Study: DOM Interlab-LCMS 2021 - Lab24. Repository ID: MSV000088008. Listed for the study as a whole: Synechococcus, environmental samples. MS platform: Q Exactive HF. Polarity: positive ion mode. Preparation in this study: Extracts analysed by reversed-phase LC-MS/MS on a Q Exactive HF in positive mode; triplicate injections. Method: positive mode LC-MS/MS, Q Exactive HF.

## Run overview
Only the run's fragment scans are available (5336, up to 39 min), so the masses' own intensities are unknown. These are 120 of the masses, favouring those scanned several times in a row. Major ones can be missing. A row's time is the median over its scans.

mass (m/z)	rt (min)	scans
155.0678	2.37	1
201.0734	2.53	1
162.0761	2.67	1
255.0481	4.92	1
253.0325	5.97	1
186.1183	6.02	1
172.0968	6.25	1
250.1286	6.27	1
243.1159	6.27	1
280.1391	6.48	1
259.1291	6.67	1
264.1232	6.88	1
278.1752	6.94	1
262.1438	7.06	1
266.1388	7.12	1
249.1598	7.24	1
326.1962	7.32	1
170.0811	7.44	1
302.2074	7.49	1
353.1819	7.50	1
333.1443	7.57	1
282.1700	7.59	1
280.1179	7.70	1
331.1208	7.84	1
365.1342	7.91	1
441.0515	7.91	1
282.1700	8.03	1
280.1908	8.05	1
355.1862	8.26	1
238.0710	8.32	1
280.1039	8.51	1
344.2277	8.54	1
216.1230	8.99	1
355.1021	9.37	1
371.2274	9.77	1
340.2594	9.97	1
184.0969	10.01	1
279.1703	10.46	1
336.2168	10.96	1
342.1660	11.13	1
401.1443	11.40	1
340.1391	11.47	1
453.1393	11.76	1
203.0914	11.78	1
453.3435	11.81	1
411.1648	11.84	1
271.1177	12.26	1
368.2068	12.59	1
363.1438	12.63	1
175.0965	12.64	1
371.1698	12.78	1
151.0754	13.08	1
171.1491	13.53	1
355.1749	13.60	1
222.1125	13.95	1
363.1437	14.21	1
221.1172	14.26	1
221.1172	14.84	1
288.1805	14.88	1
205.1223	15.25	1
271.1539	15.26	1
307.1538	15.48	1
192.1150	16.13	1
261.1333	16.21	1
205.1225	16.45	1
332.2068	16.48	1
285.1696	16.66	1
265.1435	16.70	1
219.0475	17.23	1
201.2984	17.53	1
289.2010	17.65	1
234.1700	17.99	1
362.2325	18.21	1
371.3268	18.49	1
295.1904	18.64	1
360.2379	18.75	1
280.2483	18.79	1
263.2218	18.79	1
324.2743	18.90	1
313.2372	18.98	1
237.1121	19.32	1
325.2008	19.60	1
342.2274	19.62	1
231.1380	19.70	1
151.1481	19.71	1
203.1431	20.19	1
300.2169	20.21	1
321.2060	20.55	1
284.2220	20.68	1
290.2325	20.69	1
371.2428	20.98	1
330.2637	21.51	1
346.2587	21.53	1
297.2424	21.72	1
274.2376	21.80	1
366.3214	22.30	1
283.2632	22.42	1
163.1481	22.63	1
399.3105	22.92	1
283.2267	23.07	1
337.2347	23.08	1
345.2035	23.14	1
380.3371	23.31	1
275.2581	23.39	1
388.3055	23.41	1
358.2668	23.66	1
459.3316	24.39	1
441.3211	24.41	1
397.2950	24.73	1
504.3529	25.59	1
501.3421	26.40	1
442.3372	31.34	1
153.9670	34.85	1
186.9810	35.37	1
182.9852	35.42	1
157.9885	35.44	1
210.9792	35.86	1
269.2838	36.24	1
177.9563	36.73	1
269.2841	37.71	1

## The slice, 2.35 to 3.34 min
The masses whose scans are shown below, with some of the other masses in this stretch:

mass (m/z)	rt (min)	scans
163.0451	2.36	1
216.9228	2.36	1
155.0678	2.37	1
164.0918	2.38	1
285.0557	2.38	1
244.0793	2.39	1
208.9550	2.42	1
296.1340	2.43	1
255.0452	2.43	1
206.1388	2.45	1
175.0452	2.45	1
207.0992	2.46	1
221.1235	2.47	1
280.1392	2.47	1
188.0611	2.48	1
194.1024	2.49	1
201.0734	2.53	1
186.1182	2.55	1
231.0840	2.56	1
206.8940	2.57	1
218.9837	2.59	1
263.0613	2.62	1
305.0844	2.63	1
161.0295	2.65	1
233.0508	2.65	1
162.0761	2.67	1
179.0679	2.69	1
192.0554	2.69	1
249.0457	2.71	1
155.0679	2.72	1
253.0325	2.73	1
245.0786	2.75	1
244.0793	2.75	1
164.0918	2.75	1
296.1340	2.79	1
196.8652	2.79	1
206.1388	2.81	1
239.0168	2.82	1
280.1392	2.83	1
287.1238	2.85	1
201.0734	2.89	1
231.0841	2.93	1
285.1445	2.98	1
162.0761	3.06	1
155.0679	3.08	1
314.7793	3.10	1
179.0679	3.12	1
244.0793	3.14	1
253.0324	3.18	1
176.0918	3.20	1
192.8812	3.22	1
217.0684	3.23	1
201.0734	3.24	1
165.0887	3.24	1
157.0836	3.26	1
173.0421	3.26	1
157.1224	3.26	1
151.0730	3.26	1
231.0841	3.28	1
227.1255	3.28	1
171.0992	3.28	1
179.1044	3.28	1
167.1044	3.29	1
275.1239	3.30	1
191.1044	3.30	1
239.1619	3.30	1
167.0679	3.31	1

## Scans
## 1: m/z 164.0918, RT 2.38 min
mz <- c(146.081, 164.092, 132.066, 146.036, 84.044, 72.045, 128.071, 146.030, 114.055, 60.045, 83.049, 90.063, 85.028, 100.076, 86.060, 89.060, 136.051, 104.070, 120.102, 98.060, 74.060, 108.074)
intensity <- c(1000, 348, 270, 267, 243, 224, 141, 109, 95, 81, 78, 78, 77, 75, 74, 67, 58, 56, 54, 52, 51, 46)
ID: Likely formula C6H13NO4 ([M+H]+, ion C6H14NO4+).
Peak assignments: 164.092 C6H14NO4+ (precursor); 146.081 C6H12NO3+; 132.066 C5H10NO3+; 128.071 C6H10NO2+; 120.102 C5H14NO2+; 114.055 C5H8NO2+; 104.070 C4H10NO2+; 100.076 C5H10NO+; 98.060 C5H8NO+; 89.060 C4H9O2+; 86.060 C4H8NO+; 85.028 C4H5O2+; 84.044 C4H6NO+; 83.049 C5H7O+; 74.060 C3H8NO+; 72.045 C3H6NO+; 60.045 C2H6NO+

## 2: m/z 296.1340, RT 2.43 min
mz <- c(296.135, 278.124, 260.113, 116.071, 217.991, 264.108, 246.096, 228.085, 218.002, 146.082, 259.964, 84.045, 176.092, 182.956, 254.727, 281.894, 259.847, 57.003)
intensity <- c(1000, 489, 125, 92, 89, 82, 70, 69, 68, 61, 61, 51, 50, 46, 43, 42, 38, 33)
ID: Likely formula C11H21NO8 ([M+H]+, ion C11H22NO8+).
Peak assignments: 296.135 C11H22NO8+ (precursor); 278.124 C11H20NO7+; 264.108 C10H18NO7+; 260.113 C11H18NO6+; 246.096 C10H16NO6+; 176.092 C7H14NO4+; 146.082 C6H12NO3+; 116.071 C5H10NO2+; 84.045 C4H6NO+

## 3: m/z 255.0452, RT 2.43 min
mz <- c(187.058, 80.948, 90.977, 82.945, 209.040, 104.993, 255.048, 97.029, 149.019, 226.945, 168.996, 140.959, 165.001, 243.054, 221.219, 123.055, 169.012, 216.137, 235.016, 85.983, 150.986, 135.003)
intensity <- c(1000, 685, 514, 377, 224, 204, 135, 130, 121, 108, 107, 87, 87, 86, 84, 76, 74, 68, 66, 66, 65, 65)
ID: Mass differences fit CH2O2 to 209.040. Low-mass fragments fit 123.055 C6H7N2O+, 97.029 C5H5O2+.

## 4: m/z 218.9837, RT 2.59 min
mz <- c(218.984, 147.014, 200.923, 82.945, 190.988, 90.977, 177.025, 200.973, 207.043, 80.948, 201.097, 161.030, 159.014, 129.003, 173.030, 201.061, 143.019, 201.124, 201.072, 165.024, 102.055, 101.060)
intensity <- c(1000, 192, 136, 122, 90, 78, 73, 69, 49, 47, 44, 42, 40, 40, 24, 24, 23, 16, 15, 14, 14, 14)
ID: Best ion formula, uncertain: C7H4N2NaO3S+. The call may need more than this one scan.

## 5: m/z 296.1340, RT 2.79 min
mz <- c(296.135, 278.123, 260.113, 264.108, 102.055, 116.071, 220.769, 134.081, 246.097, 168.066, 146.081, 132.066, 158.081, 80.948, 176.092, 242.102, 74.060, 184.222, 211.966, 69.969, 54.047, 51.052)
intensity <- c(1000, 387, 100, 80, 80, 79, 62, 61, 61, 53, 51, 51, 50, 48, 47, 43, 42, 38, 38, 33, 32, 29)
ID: Likely formula C11H21NO8 ([M+H]+, ion C11H22NO8+).
Peak assignments: 296.135 C11H22NO8+ (precursor); 278.123 C11H20NO7+; 264.108 C10H18NO7+; 260.113 C11H18NO6+; 246.097 C10H16NO6+; 242.102 C11H16NO5+; 176.092 C7H14NO4+; 168.066 C8H10NO3+; 158.081 C7H12NO3+; 146.081 C6H12NO3+; 134.081 C5H12NO3+; 132.066 C5H10NO3+; 116.071 C5H10NO2+; 102.055 C4H8NO2+; 74.060 C3H8NO+

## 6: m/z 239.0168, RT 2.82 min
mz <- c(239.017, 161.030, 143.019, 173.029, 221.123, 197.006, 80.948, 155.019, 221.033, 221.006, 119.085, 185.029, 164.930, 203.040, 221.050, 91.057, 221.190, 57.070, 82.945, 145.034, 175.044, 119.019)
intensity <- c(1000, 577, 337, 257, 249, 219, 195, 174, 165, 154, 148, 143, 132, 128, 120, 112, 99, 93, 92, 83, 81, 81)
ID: Mass differences fit H2O to 221.006, HCl to 203.040, C2H2O to 197.006.

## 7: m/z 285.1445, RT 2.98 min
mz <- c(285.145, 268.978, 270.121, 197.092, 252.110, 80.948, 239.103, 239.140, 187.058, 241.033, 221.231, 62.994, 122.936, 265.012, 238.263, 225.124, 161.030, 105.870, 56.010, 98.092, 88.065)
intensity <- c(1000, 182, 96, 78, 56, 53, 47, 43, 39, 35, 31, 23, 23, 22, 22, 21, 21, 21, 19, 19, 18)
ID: Best ion formula, uncertain: C13H21N2O5+.

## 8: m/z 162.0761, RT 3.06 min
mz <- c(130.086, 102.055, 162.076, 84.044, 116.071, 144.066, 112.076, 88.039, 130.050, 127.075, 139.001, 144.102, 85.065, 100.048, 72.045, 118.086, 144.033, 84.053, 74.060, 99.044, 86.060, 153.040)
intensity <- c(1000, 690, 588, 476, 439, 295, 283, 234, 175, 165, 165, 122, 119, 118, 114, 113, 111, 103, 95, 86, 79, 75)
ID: Likely formula C6H11NO4 ([M+H]+, ion C6H12NO4+).
Peak assignments: 162.076 C6H12NO4+ (precursor); 144.066 C6H10NO3+; 130.050 C5H8NO3+; 118.086 C5H12NO2+; 116.071 C5H10NO2+; 102.055 C4H8NO2+; 99.044 C5H7O2+; 88.039 C3H6NO2+; 86.060 C4H8NO+; 85.065 C5H9O+; 84.044 C4H6NO+; 74.060 C3H8NO+; 72.045 C3H6NO+

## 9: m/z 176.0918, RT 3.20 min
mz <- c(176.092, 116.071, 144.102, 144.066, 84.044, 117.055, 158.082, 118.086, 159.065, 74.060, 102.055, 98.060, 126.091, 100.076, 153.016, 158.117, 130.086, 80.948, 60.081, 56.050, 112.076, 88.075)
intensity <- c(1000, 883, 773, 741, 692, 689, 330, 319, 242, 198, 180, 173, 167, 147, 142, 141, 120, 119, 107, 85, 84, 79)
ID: Likely formula C7H13NO4 ([M+H]+, ion C7H14NO4+). Class: Carboxylic acids and derivatives.
Peak assignments: 176.092 C7H14NO4+ (precursor); 159.065 C7H11O4+; 158.082 C7H12NO3+; 144.066 C6H10NO3+; 130.086 C6H12NO2+; 118.086 C5H12NO2+; 117.055 C5H9O3+; 116.071 C5H10NO2+; 112.076 C6H10NO+; 102.055 C4H8NO2+; 100.076 C5H10NO+; 98.060 C5H8NO+; 88.075 C4H10NO+; 84.044 C4H6NO+; 74.060 C3H8NO+; 60.081 C3H10N+; 56.050 C3H6N+

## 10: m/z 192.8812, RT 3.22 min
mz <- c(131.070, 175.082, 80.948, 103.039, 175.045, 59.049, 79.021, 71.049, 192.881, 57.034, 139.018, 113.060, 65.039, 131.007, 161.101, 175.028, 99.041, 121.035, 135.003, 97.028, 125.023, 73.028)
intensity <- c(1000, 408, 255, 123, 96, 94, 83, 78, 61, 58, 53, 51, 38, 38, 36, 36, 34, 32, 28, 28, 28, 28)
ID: Unassigned.

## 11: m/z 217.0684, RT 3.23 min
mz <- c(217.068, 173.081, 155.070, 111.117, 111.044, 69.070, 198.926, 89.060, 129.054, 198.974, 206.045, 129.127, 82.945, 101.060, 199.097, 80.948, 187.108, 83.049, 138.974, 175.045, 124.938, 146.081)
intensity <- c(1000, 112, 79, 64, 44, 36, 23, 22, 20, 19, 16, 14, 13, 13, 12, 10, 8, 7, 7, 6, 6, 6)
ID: Best ion formula, uncertain: C7H14NaO6+. Another ion of the same compound would help confirm this.

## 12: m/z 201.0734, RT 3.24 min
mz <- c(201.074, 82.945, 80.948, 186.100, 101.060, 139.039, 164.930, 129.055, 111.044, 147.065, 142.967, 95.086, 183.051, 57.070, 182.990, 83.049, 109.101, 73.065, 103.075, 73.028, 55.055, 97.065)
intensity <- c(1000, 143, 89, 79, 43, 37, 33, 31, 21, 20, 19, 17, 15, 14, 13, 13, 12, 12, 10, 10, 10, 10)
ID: Best ion formula, uncertain: C7H14NaO5+.

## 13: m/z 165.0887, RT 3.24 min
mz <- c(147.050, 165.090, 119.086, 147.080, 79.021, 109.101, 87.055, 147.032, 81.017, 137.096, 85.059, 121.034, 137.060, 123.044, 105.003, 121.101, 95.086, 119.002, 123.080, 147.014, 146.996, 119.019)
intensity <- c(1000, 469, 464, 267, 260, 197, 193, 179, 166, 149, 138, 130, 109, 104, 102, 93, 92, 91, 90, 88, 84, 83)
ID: Low-mass fragments fit 123.080 C8H11O+, 109.101 C8H13+, 95.086 C7H11+.

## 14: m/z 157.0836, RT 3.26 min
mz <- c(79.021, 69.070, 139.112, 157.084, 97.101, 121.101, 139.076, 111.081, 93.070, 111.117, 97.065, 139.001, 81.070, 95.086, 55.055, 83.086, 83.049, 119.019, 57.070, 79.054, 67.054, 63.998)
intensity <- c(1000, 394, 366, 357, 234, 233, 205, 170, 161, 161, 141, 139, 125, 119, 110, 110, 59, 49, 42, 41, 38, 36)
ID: Likely formula C6H14O3 ([M+Na]+, ion C6H14NaO3+). Much of the strong signal is not assigned to this ion.

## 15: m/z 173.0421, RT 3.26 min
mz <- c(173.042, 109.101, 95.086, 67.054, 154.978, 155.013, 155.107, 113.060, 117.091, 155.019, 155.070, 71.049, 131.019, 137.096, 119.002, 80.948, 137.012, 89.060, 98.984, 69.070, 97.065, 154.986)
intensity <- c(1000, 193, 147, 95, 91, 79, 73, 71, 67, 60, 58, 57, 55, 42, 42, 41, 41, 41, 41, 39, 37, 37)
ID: Low-mass fragments fit 89.060 C4H9O2+, 71.049 C4H7O+. Often a marker: 89.060 (polyethylene glycol unit); isomers are possible.

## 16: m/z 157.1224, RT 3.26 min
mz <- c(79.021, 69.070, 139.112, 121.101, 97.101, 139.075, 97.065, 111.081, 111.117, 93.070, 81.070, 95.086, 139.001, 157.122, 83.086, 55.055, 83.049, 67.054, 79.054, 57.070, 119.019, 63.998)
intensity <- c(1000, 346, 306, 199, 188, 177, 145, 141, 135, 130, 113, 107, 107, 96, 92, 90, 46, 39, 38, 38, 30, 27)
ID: Likely formula C9H16O2 ([M+H]+, ion C9H17O2+).
Peak assignments: 157.122 C9H17O2+ (precursor); 139.112 C9H15O+; 121.101 C9H13+; 111.117 C8H15+; 111.081 C7H11O+; 97.101 C7H13+; 97.065 C6H9O+; 95.086 C7H11+; 93.070 C7H9+; 83.086 C6H11+; 83.049 C5H7O+; 81.070 C6H9+; 69.070 C5H9+; 55.055 C4H7+
Candidates for C9H16O2 [M+H]+, with the chance of each: Delta-nonalactone, CCCCC1CCCC(=O)O1, p=0.10; not listed, p=0.90

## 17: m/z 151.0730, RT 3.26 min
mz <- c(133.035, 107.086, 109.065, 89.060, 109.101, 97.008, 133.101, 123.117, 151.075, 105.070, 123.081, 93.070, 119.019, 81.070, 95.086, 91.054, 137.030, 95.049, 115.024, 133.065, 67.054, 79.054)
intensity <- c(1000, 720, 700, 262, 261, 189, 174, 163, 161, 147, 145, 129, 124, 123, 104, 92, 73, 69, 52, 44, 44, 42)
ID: The ion is C9H11O2+.

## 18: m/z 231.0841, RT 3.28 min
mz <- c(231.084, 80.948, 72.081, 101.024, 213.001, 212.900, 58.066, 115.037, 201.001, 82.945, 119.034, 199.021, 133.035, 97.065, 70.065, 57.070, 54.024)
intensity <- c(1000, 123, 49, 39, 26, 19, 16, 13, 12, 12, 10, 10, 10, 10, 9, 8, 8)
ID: Low-mass fragments fit 119.034 C4H7O4+, 72.081 C4H10N+, 70.065 C4H8N+, 58.066 C3H8N+, 57.070 C4H9+.

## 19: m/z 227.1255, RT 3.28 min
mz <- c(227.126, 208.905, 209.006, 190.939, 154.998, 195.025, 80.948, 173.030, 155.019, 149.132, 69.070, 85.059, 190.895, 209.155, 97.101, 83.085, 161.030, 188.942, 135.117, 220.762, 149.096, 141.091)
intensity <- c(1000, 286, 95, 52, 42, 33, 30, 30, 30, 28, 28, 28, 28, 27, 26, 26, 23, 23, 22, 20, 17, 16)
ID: Best ion formula, uncertain: C10H20NaO4+. This scan alone may not settle the call.

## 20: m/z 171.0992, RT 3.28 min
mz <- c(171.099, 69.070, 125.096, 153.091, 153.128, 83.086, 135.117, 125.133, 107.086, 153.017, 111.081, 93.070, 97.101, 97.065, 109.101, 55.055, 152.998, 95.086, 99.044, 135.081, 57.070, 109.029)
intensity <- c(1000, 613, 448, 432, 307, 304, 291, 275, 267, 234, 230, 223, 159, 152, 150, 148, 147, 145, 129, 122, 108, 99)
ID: Low-mass fragments fit 99.044 C5H7O2+, 97.065 C6H9O+, 57.070 C4H9+.

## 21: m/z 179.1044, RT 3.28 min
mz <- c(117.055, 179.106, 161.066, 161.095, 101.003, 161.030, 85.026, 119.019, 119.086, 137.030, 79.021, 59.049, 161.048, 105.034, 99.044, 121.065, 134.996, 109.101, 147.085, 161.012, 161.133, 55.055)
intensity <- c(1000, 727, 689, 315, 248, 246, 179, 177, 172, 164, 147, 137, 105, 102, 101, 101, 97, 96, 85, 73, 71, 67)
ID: Low-mass fragments fit 121.065 C8H9O+, 117.055 C5H9O3+, 109.101 C8H13+, 99.044 C5H7O2+, 59.049 C3H7O+, 55.055 C4H7+.

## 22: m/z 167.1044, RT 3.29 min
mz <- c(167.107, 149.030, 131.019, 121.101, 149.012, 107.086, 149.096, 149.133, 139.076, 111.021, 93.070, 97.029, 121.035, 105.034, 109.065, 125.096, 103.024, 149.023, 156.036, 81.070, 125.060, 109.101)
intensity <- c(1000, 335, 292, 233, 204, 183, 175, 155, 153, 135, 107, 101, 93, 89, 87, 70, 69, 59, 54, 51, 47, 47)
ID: The ion is C10H15O2+.
Peak assignments: 167.107 C10H15O2+ (precursor); 149.096 C10H13O+; 139.076 C8H11O2+; 125.096 C8H13O+; 125.060 C7H9O2+; 121.101 C9H13+; 109.101 C8H13+; 109.065 C7H9O+; 107.086 C8H11+; 105.034 C7H5O+; 97.029 C5H5O2+; 93.070 C7H9+; 81.070 C6H9+

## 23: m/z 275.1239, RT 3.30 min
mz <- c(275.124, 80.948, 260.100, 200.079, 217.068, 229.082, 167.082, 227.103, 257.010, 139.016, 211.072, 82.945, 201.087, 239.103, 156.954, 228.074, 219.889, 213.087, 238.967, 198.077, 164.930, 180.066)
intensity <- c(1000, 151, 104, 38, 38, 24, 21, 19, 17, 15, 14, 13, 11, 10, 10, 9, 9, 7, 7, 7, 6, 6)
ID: Likely formula C11H18N2O6 ([M+H]+, ion C11H19N2O6+).

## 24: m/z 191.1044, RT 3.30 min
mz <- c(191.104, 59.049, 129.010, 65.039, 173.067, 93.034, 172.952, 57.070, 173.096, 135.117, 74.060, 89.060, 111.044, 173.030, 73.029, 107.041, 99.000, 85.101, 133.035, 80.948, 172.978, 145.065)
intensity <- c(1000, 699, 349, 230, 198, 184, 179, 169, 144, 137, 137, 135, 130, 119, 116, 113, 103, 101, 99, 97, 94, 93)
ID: Best ion formula, uncertain: C10H16NaO2+.

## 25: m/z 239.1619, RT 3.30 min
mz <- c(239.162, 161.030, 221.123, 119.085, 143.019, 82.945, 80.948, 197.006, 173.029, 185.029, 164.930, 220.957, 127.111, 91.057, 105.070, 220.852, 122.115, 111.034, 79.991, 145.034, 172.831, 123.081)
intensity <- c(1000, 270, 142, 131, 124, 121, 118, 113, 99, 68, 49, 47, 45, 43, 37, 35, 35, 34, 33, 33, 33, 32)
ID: Best ion formula, uncertain: C12H24NaO3+. Another ion of the same compound would help confirm this.

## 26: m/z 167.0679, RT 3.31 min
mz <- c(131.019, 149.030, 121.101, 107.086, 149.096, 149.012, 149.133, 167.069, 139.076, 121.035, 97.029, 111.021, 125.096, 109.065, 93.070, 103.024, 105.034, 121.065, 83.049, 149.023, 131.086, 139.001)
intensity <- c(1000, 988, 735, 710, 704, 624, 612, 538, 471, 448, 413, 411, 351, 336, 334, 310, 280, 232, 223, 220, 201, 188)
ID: Low-mass fragments fit 97.029 C5H5O2+, 83.049 C5H7O+.

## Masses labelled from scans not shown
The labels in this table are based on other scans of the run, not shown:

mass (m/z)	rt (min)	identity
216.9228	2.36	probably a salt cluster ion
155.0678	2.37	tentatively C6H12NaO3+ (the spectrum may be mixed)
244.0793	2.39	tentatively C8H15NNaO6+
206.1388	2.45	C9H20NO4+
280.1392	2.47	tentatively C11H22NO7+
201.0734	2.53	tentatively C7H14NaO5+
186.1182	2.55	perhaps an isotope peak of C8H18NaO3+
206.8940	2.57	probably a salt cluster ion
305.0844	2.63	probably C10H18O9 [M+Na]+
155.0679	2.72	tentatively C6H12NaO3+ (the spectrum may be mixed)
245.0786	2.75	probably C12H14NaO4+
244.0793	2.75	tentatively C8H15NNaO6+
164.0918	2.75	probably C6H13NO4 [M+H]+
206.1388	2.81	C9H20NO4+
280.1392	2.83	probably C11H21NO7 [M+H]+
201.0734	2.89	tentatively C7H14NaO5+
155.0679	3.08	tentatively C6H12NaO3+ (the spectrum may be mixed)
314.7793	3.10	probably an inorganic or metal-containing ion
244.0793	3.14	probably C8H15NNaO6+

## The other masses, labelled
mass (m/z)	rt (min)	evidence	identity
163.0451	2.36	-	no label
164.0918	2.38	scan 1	probably C6H13NO4 [M+H]+
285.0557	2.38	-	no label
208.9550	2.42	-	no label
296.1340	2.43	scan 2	probably C11H21NO8 [M+H]+
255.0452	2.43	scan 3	no label
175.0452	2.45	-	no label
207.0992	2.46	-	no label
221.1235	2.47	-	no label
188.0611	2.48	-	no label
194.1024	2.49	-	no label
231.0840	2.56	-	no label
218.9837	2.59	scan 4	tentatively C7H4N2NaO3S+
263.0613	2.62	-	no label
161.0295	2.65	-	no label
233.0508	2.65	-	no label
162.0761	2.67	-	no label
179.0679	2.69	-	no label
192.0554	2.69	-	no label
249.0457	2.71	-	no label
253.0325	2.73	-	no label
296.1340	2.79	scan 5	probably C11H21NO8 [M+H]+
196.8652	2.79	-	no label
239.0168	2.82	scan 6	no label
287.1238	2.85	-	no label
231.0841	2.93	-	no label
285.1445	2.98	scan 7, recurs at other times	tentatively C13H21N2O5+ (perhaps background, or a peak's tail)
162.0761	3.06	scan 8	probably C6H11NO4 [M+H]+
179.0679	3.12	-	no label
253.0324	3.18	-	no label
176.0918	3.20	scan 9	probably C7H13NO4 [M+H]+
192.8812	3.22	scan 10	no label
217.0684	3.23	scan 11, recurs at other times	tentatively C7H14NaO6+ (perhaps background, or a peak's tail)
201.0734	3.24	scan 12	tentatively C7H14NaO5+
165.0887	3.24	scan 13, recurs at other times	no label (perhaps background, or a peak's tail)
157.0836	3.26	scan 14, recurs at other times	probably C6H14O3 [M+Na]+ (the spectrum may be mixed) (perhaps background, or a peak's tail)
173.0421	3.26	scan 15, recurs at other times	no label (perhaps background, or a peak's tail)
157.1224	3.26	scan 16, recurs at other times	probably C9H16O2 [M+H]+ (perhaps background, or a peak's tail)
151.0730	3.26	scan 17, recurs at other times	probably C9H11O2+ (perhaps background, or a peak's tail)
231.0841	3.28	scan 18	no label
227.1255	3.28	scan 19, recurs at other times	tentatively C10H20NaO4+ (perhaps background, or a peak's tail)
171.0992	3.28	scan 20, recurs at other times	no label (perhaps background, or a peak's tail)
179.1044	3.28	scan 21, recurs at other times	no label (perhaps background, or a peak's tail)
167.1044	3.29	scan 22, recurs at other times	C10H15O2+ (perhaps background, or a peak's tail)
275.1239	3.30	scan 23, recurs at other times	probably C11H18N2O6 [M+H]+ (perhaps background, or a peak's tail)
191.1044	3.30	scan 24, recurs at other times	tentatively C10H16NaO2+ (perhaps background, or a peak's tail)
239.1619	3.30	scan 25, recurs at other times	tentatively C12H24NaO3+ (perhaps background, or a peak's tail)
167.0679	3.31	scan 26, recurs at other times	no label (perhaps background, or a peak's tail)